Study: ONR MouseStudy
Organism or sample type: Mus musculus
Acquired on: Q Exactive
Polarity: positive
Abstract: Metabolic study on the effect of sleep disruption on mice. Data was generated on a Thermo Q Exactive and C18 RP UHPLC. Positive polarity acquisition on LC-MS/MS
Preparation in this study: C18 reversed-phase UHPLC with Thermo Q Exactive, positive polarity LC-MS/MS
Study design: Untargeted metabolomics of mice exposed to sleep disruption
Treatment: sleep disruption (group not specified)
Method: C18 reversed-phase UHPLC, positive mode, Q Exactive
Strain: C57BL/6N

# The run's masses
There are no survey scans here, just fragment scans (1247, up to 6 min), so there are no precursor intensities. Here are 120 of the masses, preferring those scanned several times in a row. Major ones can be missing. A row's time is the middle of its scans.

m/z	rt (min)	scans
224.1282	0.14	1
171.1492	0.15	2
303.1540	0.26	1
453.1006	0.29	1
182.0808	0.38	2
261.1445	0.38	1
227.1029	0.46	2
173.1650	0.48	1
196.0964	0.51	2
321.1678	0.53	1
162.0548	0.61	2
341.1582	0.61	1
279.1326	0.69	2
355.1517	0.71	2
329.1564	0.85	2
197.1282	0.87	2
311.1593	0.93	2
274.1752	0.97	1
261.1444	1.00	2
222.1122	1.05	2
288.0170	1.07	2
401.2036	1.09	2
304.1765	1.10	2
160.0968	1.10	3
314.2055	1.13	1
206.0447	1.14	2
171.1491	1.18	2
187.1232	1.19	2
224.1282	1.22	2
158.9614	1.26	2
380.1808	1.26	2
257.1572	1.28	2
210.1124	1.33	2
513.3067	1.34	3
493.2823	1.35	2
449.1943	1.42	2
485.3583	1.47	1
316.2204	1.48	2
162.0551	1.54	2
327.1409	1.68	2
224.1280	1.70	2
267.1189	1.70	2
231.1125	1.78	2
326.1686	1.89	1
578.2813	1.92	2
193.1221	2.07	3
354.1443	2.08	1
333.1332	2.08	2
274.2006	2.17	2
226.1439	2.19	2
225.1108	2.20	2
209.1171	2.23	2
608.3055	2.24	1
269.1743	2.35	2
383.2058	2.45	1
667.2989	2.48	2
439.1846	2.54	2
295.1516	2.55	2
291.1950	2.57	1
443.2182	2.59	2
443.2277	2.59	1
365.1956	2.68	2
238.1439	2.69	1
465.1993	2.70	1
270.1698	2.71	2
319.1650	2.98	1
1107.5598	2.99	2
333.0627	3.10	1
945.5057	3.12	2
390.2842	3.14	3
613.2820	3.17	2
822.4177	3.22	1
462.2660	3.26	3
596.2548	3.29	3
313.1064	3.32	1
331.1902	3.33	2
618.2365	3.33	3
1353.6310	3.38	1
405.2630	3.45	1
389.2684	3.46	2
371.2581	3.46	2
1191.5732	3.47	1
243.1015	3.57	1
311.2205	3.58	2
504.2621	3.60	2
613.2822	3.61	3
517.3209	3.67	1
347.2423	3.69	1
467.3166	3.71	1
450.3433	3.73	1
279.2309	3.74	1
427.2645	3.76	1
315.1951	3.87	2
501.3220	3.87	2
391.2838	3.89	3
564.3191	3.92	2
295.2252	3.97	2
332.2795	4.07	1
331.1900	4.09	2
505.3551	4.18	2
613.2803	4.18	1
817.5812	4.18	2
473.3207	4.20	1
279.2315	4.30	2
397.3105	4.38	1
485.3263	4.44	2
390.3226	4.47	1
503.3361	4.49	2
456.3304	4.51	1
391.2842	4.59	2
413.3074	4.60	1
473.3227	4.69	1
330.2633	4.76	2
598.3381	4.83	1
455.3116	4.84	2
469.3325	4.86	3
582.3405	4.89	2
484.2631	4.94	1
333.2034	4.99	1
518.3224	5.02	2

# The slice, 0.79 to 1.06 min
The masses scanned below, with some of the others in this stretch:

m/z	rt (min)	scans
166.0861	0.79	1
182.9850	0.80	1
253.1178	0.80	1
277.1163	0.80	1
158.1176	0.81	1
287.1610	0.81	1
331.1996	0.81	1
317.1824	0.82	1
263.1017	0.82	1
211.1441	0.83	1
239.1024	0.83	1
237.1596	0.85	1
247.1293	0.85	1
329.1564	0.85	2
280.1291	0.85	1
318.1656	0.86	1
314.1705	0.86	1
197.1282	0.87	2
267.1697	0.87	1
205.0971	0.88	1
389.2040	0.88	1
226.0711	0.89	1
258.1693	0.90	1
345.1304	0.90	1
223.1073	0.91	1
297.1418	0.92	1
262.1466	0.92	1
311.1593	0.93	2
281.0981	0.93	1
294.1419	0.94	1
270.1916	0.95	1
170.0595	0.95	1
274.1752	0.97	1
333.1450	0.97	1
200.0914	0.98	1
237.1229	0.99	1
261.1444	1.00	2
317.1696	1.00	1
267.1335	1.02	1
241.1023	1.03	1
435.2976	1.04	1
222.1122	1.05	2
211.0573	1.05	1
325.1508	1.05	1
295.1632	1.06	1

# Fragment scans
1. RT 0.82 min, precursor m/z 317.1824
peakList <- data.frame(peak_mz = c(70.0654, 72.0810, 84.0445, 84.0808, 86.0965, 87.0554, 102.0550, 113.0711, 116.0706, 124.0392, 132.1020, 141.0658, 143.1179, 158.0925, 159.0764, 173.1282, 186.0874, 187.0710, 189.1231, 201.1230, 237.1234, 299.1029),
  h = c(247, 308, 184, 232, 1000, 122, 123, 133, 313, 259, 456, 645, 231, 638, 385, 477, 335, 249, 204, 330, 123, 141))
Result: Likely formula C13H24N4O5 ([M+H]+, ion C13H25N4O5+).
Annotated peaks:
- 70.0654: C4H8N+
- 72.0810: C4H10N+
- 84.0445: C4H6NO+
- 84.0808: C5H10N+
- 86.0965: C5H12N+
- 87.0554: C3H7N2O+
- 102.0550: C4H8NO2+
- 113.0711: C5H9N2O+
- 116.0706: C5H10NO2+
- 124.0392: C6H6NO2+
- 132.1020: C6H14NO2+
- 141.0658: C6H9N2O2+
- 143.1179: C7H15N2O+
- 158.0925: C6H12N3O2+
- 159.0764: C6H11N2O3+
- 173.1282: C8H17N2O2+
- 186.0874: C7H12N3O3+
- 187.0710: C7H11N2O4+
- 189.1231: C8H17N2O3+
- 201.1230: C9H17N2O3+
- 237.1234: C12H17N2O3+

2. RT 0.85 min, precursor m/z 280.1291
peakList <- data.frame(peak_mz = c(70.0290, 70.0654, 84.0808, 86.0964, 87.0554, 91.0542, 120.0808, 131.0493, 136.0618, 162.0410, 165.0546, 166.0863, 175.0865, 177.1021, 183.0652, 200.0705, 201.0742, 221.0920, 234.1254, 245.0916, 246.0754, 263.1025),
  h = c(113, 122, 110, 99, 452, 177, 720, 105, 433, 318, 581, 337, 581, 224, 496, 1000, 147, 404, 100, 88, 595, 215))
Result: Level 3: C13H17N3O4 | [M+H]+ | asparaginyl-phenylalanine or isomer | NC(=O)CC(N)C(=O)NC(Cc1ccccc1)C(=O)O.
Annotated peaks:
- 70.0290: C3H4NO+
- 70.0654: C4H8N+
- 84.0808: C5H10N+
- 86.0964: C5H12N+
- 87.0554: C3H7N2O+
- 91.0542: C7H7+
- 120.0808: C8H10N+
- 131.0493: C9H7O+
- 166.0863: C9H12NO2+
- 175.0865: C10H11N2O+
- 177.1021: C10H13N2O+
- 200.0705: C12H10NO2+
- 221.0920: C11H13N2O3+
- 245.0916: C13H13N2O3+
- 263.1025: C13H15N2O4+

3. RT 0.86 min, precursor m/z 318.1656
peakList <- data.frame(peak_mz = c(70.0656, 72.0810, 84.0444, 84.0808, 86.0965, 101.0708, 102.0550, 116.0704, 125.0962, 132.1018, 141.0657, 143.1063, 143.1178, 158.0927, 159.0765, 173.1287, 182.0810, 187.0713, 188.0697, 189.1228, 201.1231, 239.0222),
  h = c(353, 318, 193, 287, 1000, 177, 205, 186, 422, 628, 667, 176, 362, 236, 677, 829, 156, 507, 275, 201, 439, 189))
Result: Likely formula C13H23N3O6 ([M+H]+, ion C13H24N3O6+).
Annotated peaks:
- 70.0656: C4H8N+
- 72.0810: C4H10N+
- 84.0444: C4H6NO+
- 84.0808: C5H10N+
- 86.0965: C5H12N+
- 101.0708: C4H9N2O+
- 102.0550: C4H8NO2+
- 116.0704: C5H10NO2+
- 125.0962: C8H13O+
- 132.1018: C6H14NO2+
- 141.0657: C6H9N2O2+
- 143.1063: C8H15O2+
- 143.1178: C7H15N2O+
- 158.0927: C6H12N3O2+
- 159.0765: C6H11N2O3+
- 173.1287: C8H17N2O2+
- 182.0810: C9H12NO3+
- 187.0713: C7H11N2O4+
- 188.0697: C11H10NO2+
- 189.1228: C8H17N2O3+
- 201.1231: C9H17N2O3+

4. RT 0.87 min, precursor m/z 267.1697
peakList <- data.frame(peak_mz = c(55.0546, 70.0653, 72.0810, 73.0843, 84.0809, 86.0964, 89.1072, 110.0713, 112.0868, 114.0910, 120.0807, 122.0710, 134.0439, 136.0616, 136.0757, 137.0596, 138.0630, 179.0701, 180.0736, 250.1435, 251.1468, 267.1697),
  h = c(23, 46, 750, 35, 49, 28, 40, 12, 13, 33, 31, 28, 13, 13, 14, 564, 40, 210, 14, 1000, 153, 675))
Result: Likely COc1cc(CCC(=O)NCCCCN)ccc1O (C14H22N2O3, [M+H]+). Likely class: Phenols.
Candidates for C14H22N2O3 [M+H]+, with the chance of each:
- COc1cc(CCC(=O)NCCCCN)ccc1O: 0.76
- other: 0.24
Annotated peaks:
- 70.0653: C4H8N+
- 72.0810: C4H10N+ from *CCCCN
- 84.0809: C5H10N+
- 137.0596: C8H9O2+ from *Cc1ccc(O)c(OC)c1
- 179.0701: C10H11O3+ from *C(=O)CCc1ccc(O)c(OC)c1
- 250.1435: C14H20NO3+
- 267.1697: precursor

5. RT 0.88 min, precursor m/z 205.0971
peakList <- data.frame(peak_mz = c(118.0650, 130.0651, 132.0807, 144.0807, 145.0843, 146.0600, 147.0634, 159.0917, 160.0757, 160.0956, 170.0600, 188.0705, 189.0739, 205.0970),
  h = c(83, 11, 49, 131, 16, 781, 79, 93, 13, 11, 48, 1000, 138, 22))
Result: Tryptophan, C11H12N2O2, [M+H]+, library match (level 2). SMILES NC(Cc1c[nH]c2ccccc12)C(=O)O The isomer O=C(O)CNCc1c[nH]c2ccccc12 fits about as well.
Annotated peaks:
- 118.0650: C8H8N+
- 130.0651: C9H8N+
- 132.0807: C9H10N+
- 144.0807: C10H10N+
- 146.0600: C9H8NO+
- 159.0917: C10H11N2+
- 160.0757: C10H10NO+
- 170.0600: C11H8NO+
- 188.0705: C11H10NO2+
- 205.0970: precursor

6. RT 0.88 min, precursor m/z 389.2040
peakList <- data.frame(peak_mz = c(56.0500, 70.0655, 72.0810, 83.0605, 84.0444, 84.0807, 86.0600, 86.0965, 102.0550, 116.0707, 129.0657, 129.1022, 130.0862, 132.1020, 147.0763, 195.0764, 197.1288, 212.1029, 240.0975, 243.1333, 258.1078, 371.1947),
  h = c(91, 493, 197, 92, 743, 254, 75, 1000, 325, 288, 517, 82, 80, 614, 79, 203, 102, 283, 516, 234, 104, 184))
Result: Likely formula C16H28N4O7 ([M+H]+, ion C16H29N4O7+). A better scan would help confirm this.
Annotated peaks:
- 56.0500: C3H6N+
- 70.0655: C4H8N+
- 72.0810: C4H10N+
- 83.0605: C4H7N2+
- 84.0444: C4H6NO+
- 84.0807: C5H10N+
- 86.0600: C4H8NO+
- 86.0965: C5H12N+
- 102.0550: C4H8NO2+
- 116.0707: C5H10NO2+
- 129.0657: C5H9N2O2+
- 129.1022: C6H13N2O+
- 130.0862: C6H12NO2+
- 132.1020: C6H14NO2+
- 147.0763: C5H11N2O3+
- 195.0764: C9H11N2O3+
- 197.1288: C10H17N2O2+
- 212.1029: C9H14N3O3+
- 240.0975: C10H14N3O4+
- 243.1333: C11H19N2O4+
- 258.1078: C10H16N3O5+
- 371.1947: C16H27N4O6+

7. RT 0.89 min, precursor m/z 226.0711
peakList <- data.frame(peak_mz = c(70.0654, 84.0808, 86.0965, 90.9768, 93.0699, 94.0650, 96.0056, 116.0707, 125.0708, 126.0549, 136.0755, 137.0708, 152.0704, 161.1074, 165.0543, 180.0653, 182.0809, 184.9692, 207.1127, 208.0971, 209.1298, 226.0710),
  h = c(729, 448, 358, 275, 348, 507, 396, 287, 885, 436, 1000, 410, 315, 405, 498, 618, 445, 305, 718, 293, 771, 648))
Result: Best ion formula, uncertain: C10H12NO5+.
Annotated peaks:
- 70.0654: C4H8N+
- 93.0699: C7H9+
- 94.0650: C6H8N+
- 126.0549: C6H8NO2+
- 136.0755: C8H10NO+
- 152.0704: C8H10NO2+
- 165.0543: C9H9O3+
- 180.0653: C9H10NO3+
- 182.0809: C9H12NO3+
- 226.0710: precursor

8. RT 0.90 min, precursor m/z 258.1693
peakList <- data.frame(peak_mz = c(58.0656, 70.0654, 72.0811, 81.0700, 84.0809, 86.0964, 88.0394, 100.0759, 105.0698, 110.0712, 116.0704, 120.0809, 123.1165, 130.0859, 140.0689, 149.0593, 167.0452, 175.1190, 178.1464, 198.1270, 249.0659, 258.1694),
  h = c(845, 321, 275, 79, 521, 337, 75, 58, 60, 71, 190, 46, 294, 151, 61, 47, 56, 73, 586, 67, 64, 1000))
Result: Best ion formula, uncertain: C13H24NO4+.
Candidates for C13H23NO4 [M+H]+, with the chance of each:
- 4-oxo-4-(2,2,6,6-tetramethylpiperidin-4-yl)oxybutanoic acid, CC1(C)CC(OC(=O)CCC(=O)O)CC(C)(C)N1: 0.16
- other: 0.84
Annotated peaks:
- 58.0656: C3H8N+
- 70.0654: C4H8N+
- 72.0811: C4H10N+
- 81.0700: C6H9+
- 84.0809: C5H10N+
- 86.0964: C5H12N+
- 88.0394: C3H6NO2+
- 100.0759: C5H10NO+
- 105.0698: C8H9+
- 116.0704: C5H10NO2+
- 120.0809: C8H10N+
- 123.1165: C9H15+
- 130.0859: C6H12NO2+
- 258.1694: precursor

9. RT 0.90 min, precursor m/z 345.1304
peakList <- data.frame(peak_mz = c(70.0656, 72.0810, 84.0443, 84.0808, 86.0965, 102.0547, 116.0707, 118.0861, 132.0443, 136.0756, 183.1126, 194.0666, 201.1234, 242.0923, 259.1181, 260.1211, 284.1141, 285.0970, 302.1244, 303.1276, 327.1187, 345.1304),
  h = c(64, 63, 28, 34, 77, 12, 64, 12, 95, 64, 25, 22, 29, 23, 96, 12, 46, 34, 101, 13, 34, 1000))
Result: Tentative formulas, best first: C14H21N2O8+ 0.10. Neutral losses: H2O to 327.1187, HNCO to 302.1244. Small ions: 118.0861 C5H12NO2+, 116.0707 C5H10NO2+, 102.0547 C4H8NO2+, 86.0965 C5H12N+, 84.0808 C5H10N+, 84.0443 C4H6NO+, 72.0810 C4H10N+, 70.0656 C4H8N+.

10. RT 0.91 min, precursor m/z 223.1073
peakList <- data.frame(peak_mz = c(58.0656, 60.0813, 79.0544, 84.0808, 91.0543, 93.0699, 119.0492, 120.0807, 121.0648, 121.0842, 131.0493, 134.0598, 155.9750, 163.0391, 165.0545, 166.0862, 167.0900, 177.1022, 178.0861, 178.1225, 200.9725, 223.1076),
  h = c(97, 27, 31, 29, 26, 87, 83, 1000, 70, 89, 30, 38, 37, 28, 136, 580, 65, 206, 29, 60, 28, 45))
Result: Putatively Glycyl-L-phenylalanine (C11H14N2O3, [M+H]+): NCC(=O)NC(Cc1ccccc1)C(=O)O.
Annotated peaks:
- 58.0656: C3H8N+
- 60.0813: C3H10N+
- 79.0544: C6H7+ from *c1ccccc1
- 84.0808: C5H10N+
- 91.0543: C7H7+ benzyl/tropylium
- 93.0699: C7H9+ from *Cc1ccccc1
- 119.0492: C8H7O+
- 120.0807: C8H10N+ phenylalanine immonium
- 121.0648: C8H9O+
- 131.0493: C9H7O+
- 134.0598: C8H8NO+
- 163.0391: C9H7O3+
- 165.0545: C9H9O3+
- 166.0862: C9H12NO2+ from *NC(Cc1ccccc1)C(=O)O
- 177.1022: C10H13N2O+
- 178.0861: C10H12NO2+
- 223.1076: precursor

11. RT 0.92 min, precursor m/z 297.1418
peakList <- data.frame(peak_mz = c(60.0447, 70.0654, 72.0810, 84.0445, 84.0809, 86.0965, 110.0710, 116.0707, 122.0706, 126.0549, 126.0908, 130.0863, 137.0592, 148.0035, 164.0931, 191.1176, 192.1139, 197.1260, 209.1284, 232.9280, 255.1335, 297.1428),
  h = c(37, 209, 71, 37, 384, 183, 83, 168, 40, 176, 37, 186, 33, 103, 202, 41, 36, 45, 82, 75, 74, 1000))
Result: Best ion formula, uncertain: C12H22N2NaO5+. This ion alone may not settle the call.
Annotated peaks:
- 60.0447: C2H6NO+
- 70.0654: C4H8N+
- 72.0810: C4H10N+
- 84.0445: C4H6NO+
- 84.0809: C5H10N+
- 86.0965: C5H12N+
- 116.0707: C5H10NO2+
- 126.0549: C6H8NO2+
- 126.0908: C7H12NO+
- 130.0863: C6H12NO2+
- 137.0592: C8H9O2+
- 191.1176: C11H15N2O+
- 197.1260: C8H18N2NaO2+
- 209.1284: C11H17N2O2+
- 255.1335: C12H19N2O4+
- 297.1428: precursor

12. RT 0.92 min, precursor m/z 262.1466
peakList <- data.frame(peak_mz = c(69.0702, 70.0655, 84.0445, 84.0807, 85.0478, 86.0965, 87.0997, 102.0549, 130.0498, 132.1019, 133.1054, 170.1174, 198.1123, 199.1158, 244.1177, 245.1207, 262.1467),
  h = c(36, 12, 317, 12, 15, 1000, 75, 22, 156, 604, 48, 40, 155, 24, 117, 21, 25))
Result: Best ion formula, uncertain: C11H21N2O5+. The selected precursor is its M+1 isotope peak.

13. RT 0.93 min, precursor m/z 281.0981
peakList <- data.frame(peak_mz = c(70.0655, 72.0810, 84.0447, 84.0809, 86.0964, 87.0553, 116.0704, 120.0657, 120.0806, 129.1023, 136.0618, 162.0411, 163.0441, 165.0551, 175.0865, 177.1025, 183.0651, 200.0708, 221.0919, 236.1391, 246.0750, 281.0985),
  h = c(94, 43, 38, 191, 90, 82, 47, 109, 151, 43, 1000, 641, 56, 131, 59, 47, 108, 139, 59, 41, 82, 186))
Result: Likely 3-hydroxy-2-(7H-purin-6-ylcarbamoylamino)butanoic acid, CC(O)C(NC(=O)Nc1ncnc2nc[nH]c12)C(=O)O (C10H12N6O4, [M+H]+).
Candidates for C10H12N6O4 [M+H]+, with the chance of each:
- 3-hydroxy-2-(7H-purin-6-ylcarbamoylamino)butanoic acid, CC(O)C(NC(=O)Nc1ncnc2nc[nH]c12)C(=O)O: 0.73
- other: 0.27
Annotated peaks:
- 70.0655: C4H8N+
- 72.0810: C4H10N+
- 84.0809: C5H10N+
- 87.0553: C3H7N2O+
- 116.0704: C5H10NO2+
- 120.0657: C4H10NO3+ from *NC(C(=O)O)C(C)O
- 136.0618: C5H6N5+ protonated adenine
- 162.0411: C6H4N5O+ from *C(=O)Nc1ncnc2nc[nH]c12
- 281.0985: precursor

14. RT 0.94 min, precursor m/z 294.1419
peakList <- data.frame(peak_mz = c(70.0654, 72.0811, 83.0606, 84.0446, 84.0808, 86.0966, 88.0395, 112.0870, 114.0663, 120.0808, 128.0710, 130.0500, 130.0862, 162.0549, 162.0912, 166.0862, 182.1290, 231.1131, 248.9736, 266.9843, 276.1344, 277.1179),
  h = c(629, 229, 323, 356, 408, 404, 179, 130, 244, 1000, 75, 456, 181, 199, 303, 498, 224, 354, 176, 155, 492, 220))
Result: Likely formula C12H21N3O4 ([M+Na]+, ion C12H21N3NaO4+). This ion alone may not settle the call.
Annotated peaks:
- 70.0654: C4H8N+
- 72.0811: C4H10N+
- 83.0606: C4H7N2+
- 84.0446: C4H6NO+
- 84.0808: C5H10N+
- 86.0966: C5H12N+
- 88.0395: C3H6NO2+
- 112.0870: C5H10N3+
- 114.0663: C4H8N3O+
- 120.0808: C8H10N+
- 128.0710: C6H10NO2+
- 130.0500: C5H8NO3+
- 130.0862: C6H12NO2+
- 162.0549: C9H8NO2+
- 162.0912: C10H12NO+
- 166.0862: C9H12NO2+
- 182.1290: C9H16N3O+

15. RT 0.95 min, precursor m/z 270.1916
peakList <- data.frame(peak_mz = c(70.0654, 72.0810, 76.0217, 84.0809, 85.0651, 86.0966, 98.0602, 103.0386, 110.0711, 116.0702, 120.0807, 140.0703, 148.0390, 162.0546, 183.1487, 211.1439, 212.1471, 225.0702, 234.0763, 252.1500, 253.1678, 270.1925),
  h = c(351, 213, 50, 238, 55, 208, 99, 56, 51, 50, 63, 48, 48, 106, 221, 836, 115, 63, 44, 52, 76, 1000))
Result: Likely formula C12H23N5O2 ([M+H]+, ion C12H24N5O2+).
Candidates for C12H23N5O2 [M+H]+, with the chance of each:
- cyclo(L-Leu-Arg), CC(C)CC1NC(=O)C(CCCNC(=N)N)NC1=O: 0.19
- CCC(C)C1NC(=O)C(CCCNC(=N)N)NC1=O (in silico): 0.07
- other: 0.74
Annotated peaks:
- 70.0654: C4H8N+
- 72.0810: C4H10N+
- 84.0809: C5H10N+
- 85.0651: C5H9O+
- 86.0966: C5H12N+
- 98.0602: C5H8NO+
- 110.0711: C5H8N3+
- 116.0702: C5H10NO2+
- 120.0807: C8H10N+
- 140.0703: C7H10NO2+
- 148.0390: C8H6NO2+
- 183.1487: C10H19N2O+
- 211.1439: C11H19N2O2+
- 270.1925: precursor

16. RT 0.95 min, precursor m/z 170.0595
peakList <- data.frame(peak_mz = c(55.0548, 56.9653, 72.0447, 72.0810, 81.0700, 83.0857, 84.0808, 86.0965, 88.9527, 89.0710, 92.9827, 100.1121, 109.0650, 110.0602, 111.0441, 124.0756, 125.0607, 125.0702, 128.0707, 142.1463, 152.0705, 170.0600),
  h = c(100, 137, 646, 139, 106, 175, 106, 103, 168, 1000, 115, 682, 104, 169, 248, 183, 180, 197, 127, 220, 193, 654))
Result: Best ion formula, uncertain: C11H8NO+. Possibly formed in the source. Some main peaks are unassigned, so the spectrum may be mixed.

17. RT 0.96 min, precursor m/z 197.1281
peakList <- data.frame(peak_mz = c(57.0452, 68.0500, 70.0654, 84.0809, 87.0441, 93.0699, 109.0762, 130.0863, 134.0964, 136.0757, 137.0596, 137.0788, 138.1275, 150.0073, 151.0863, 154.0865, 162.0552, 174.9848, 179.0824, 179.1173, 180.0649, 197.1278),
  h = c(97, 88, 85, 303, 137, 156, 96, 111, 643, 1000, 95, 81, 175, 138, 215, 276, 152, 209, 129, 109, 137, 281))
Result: Best ion formula, uncertain: C10H17N2O2+.
Candidates for C10H16N2O2 [M+H]+, with the chance of each:
- alpha-Amino-1H-pyrrole-1-hexanoic acid, NC(CCCCn1cccc1)C(=O)O: 0.46
- other: 0.54
Annotated peaks:
- 57.0452: C2H5N2+
- 68.0500: C4H6N+
- 70.0654: C4H8N+
- 84.0809: C5H10N+
- 87.0441: C4H7O2+
- 93.0699: C7H9+
- 109.0762: C6H9N2+
- 130.0863: C6H12NO2+
- 134.0964: C9H12N+
- 136.0757: C8H10NO+
- 137.0596: C8H9O2+
- 138.1275: C9H16N+
- 151.0863: C8H11N2O+
- 154.0865: C8H12NO2+
- 179.1173: C10H15N2O+
- 197.1278: precursor

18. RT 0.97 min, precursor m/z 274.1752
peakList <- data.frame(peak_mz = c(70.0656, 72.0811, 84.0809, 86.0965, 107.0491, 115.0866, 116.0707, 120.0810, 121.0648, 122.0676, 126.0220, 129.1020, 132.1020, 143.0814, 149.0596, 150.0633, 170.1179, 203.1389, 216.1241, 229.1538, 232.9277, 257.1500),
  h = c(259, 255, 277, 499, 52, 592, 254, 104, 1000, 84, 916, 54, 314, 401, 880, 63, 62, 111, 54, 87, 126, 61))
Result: Likely formula C12H23N3O4 ([M+H]+, ion C12H24N3O4+).
Annotated peaks:
- 70.0656: C4H8N+
- 72.0811: C4H10N+
- 84.0809: C5H10N+
- 86.0965: C5H12N+
- 107.0491: C7H7O+
- 115.0866: C5H11N2O+
- 116.0707: C5H10NO2+
- 120.0810: C8H10N+
- 121.0648: C8H9O+
- 129.1020: C6H13N2O+
- 132.1020: C6H14NO2+
- 143.0814: C6H11N2O2+
- 149.0596: C9H9O2+
- 170.1179: C9H16NO2+
- 203.1389: C9H19N2O3+
- 216.1241: C10H18NO4+
- 229.1538: C11H21N2O3+
- 257.1500: C12H21N2O4+

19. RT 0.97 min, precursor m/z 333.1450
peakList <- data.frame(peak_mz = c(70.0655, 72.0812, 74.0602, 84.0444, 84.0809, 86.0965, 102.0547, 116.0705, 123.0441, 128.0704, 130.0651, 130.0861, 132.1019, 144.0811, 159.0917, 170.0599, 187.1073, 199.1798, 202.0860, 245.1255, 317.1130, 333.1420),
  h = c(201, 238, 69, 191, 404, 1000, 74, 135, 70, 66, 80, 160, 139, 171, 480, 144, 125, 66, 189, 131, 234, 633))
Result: Tentative formulas, best first: C17H21N2O5+ 0.19. Small ions: 159.0917 C10H11N2+, 144.0811 C10H10N+, 130.0651 C9H8N+, 116.0705 C5H10NO2+, 102.0547 C4H8NO2+, 86.0965 C5H12N+, 84.0809 C5H10N+, 84.0444 C4H6NO+, 74.0602 C3H8NO+, 72.0812 C4H10N+, 70.0655 C4H8N+.

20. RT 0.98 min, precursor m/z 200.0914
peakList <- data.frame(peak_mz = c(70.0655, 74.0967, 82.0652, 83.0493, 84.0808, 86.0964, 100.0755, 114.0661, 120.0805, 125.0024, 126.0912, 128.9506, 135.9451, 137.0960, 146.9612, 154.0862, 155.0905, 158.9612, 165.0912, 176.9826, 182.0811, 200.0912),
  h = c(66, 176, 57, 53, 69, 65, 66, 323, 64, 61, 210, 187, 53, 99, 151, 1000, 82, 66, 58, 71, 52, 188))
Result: Composition C9H14NO4+; not identified further.
Candidates for C9H13NO4 [M+H]+, with the chance of each:
- 1-(2-oxopropanoyl)piperidine-2-carboxylic acid, CC(=O)C(=O)N1CCCCC1C(=O)O: 0.14
- other: 0.86
Annotated peaks:
- 70.0655: C4H8N+
- 82.0652: C5H8N+
- 83.0493: C5H7O+
- 84.0808: C5H10N+
- 86.0964: C5H12N+
- 100.0755: C5H10NO+
- 120.0805: C8H10N+
- 126.0912: C7H12NO+
- 154.0862: C8H12NO2+
- 182.0811: C9H12NO3+
- 200.0912: precursor

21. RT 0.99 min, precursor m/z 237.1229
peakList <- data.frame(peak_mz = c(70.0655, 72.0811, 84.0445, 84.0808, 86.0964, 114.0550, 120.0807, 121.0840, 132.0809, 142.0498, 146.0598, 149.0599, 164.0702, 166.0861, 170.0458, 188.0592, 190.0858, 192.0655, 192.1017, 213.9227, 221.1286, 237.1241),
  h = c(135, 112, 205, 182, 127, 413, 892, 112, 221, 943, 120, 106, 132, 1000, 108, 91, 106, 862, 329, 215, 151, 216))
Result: Tentatively Ala-phe, CC(N)C(=O)NC(Cc1ccccc1)C(=O)O or a related isomer (C12H16N2O3, [M+H]+).
Candidates for C12H16N2O3 [M+H]+, with the chance of each:
- Ala-phe, CC(N)C(=O)NC(Cc1ccccc1)C(=O)O: 0.10
- other: 0.90
Annotated peaks:
- 70.0655: C4H8N+
- 72.0811: C4H10N+
- 84.0445: C4H6NO+
- 84.0808: C5H10N+
- 86.0964: C5H12N+
- 114.0550: C5H8NO2+
- 120.0807: C8H10N+
- 132.0809: C9H10N+
- 142.0498: C6H8NO3+
- 146.0598: C9H8NO+
- 149.0599: C9H9O2+
- 164.0702: C9H10NO2+
- 166.0861: C9H12NO2+
- 190.0858: C11H12NO2+
- 192.0655: C10H10NO3+
- 192.1017: C11H14NO2+
- 237.1241: precursor

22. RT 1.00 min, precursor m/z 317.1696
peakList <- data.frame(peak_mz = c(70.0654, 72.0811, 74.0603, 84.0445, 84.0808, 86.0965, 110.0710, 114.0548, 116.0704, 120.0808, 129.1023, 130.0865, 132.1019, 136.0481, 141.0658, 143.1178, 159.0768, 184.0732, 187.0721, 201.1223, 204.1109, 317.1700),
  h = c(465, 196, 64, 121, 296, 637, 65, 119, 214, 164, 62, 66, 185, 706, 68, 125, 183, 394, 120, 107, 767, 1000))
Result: Small ions: 141.0658 C6H9N2O2+, 130.0865 C6H12NO2+, 120.0808 C8H10N+, 116.0704 C5H10NO2+, 114.0548 C5H8NO2+, 110.0710 C5H8N3+, 86.0965 C5H12N+, 84.0808 C5H10N+, 84.0445 C4H6NO+, 74.0603 C3H8NO+, 72.0811 C4H10N+, 70.0654 C4H8N+.

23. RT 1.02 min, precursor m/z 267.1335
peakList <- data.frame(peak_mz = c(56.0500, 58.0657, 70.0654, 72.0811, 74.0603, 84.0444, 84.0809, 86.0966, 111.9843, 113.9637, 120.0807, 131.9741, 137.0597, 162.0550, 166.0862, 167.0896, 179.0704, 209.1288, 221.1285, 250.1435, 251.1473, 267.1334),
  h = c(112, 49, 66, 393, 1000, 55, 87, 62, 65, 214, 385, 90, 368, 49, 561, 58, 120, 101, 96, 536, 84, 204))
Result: Likely H-Thr-Phe-OH, CC(O)C(N)C(=O)NC(Cc1ccccc1)C(=O)O or a close isomer (C13H18N2O4, [M+H]+).
Annotated peaks:
- 56.0500: C3H6N+
- 58.0657: C3H8N+
- 70.0654: C4H8N+
- 72.0811: C4H10N+
- 74.0603: C3H8NO+
- 84.0444: C4H6NO+
- 84.0809: C5H10N+
- 86.0966: C5H12N+
- 120.0807: C8H10N+
- 137.0597: C8H9O2+
- 162.0550: C9H8NO2+
- 166.0862: C9H12NO2+
- 179.0704: C10H11O3+
- 209.1288: C11H17N2O2+
- 221.1285: C12H17N2O2+
- 267.1334: precursor

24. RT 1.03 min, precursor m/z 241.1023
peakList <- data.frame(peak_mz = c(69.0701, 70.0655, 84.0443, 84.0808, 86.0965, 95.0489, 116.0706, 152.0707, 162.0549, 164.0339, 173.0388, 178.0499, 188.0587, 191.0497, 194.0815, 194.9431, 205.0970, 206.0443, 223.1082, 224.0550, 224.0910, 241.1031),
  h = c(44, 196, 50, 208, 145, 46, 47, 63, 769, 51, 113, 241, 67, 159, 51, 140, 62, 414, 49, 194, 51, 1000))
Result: Small ions: 116.0706 C5H10NO2+, 86.0965 C5H12N+, 84.0808 C5H10N+, 84.0443 C4H6NO+, 70.0655 C4H8N+, 69.0701 C5H9+.

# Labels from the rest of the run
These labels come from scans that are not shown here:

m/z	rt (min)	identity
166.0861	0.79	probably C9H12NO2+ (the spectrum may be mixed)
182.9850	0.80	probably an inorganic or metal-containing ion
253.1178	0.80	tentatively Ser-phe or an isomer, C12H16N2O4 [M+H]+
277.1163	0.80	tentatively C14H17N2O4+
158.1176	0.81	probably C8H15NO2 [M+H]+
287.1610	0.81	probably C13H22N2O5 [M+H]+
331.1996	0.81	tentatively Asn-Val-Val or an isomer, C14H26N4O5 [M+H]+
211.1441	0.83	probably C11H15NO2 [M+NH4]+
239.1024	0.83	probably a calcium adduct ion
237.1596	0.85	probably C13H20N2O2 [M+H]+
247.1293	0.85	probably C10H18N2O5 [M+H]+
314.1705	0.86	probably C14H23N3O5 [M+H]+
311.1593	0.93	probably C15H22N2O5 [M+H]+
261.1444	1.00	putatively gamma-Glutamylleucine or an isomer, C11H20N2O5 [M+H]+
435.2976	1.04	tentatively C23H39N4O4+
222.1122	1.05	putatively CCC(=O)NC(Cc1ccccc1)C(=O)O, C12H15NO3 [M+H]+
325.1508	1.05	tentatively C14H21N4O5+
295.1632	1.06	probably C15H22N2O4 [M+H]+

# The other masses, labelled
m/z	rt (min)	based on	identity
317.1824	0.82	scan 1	probably C13H24N4O5 [M+H]+
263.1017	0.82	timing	probably [M+H-NH3]+ of the molecule that gives 280.1291 (tentatively asparaginyl-phenylalanine or an isomer)
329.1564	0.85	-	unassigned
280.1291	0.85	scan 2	tentatively asparaginyl-phenylalanine or an isomer, C13H17N3O4 [M+H]+
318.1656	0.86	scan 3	probably C13H23N3O6 [M+H]+
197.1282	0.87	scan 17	tentatively C10H17N2O2+
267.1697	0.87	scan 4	likely COc1cc(CCC(=O)NCCCCN)ccc1O, C14H22N2O3 [M+H]+
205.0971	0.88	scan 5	putatively Tryptophan or an isomer, C11H12N2O2 [M+H]+
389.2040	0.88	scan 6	probably C16H28N4O7 [M+H]+
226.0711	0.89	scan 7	tentatively C10H12NO5+
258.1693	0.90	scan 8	tentatively C13H24NO4+
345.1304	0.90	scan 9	unassigned
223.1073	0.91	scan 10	putatively Glycyl-L-phenylalanine, C11H14N2O3 [M+H]+
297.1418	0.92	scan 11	tentatively C12H22N2NaO5+
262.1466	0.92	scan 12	perhaps an isotope peak of C11H21N2O5+
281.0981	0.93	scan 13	likely 3-hydroxy-2-(7H-purin-6-ylcarbamoylamino)butanoic acid, C10H12N6O4 [M+H]+
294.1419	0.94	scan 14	probably C12H21N3O4 [M+Na]+
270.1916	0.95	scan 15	probably C12H23N5O2 [M+H]+
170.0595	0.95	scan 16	tentatively C11H8NO+ (the spectrum may be mixed)
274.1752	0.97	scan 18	probably C12H23N3O4 [M+H]+
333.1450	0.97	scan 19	unassigned
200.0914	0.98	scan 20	C9H14NO4+
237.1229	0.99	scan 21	tentatively Ala-phe or an isomer, C12H16N2O3 [M+H]+
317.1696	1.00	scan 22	unassigned
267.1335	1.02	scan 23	likely H-Thr-Phe-OH or an isomer, C13H18N2O4 [M+H]+
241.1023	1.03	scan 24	unassigned
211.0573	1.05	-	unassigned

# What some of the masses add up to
- At 0.85 min, 2 masses probably come from one molecule, tentatively asparaginyl-phenylalanine or an isomer (C13H17N3O4): 280.1291 [M+H]+ and 263.1017 [M+H-NH3]+.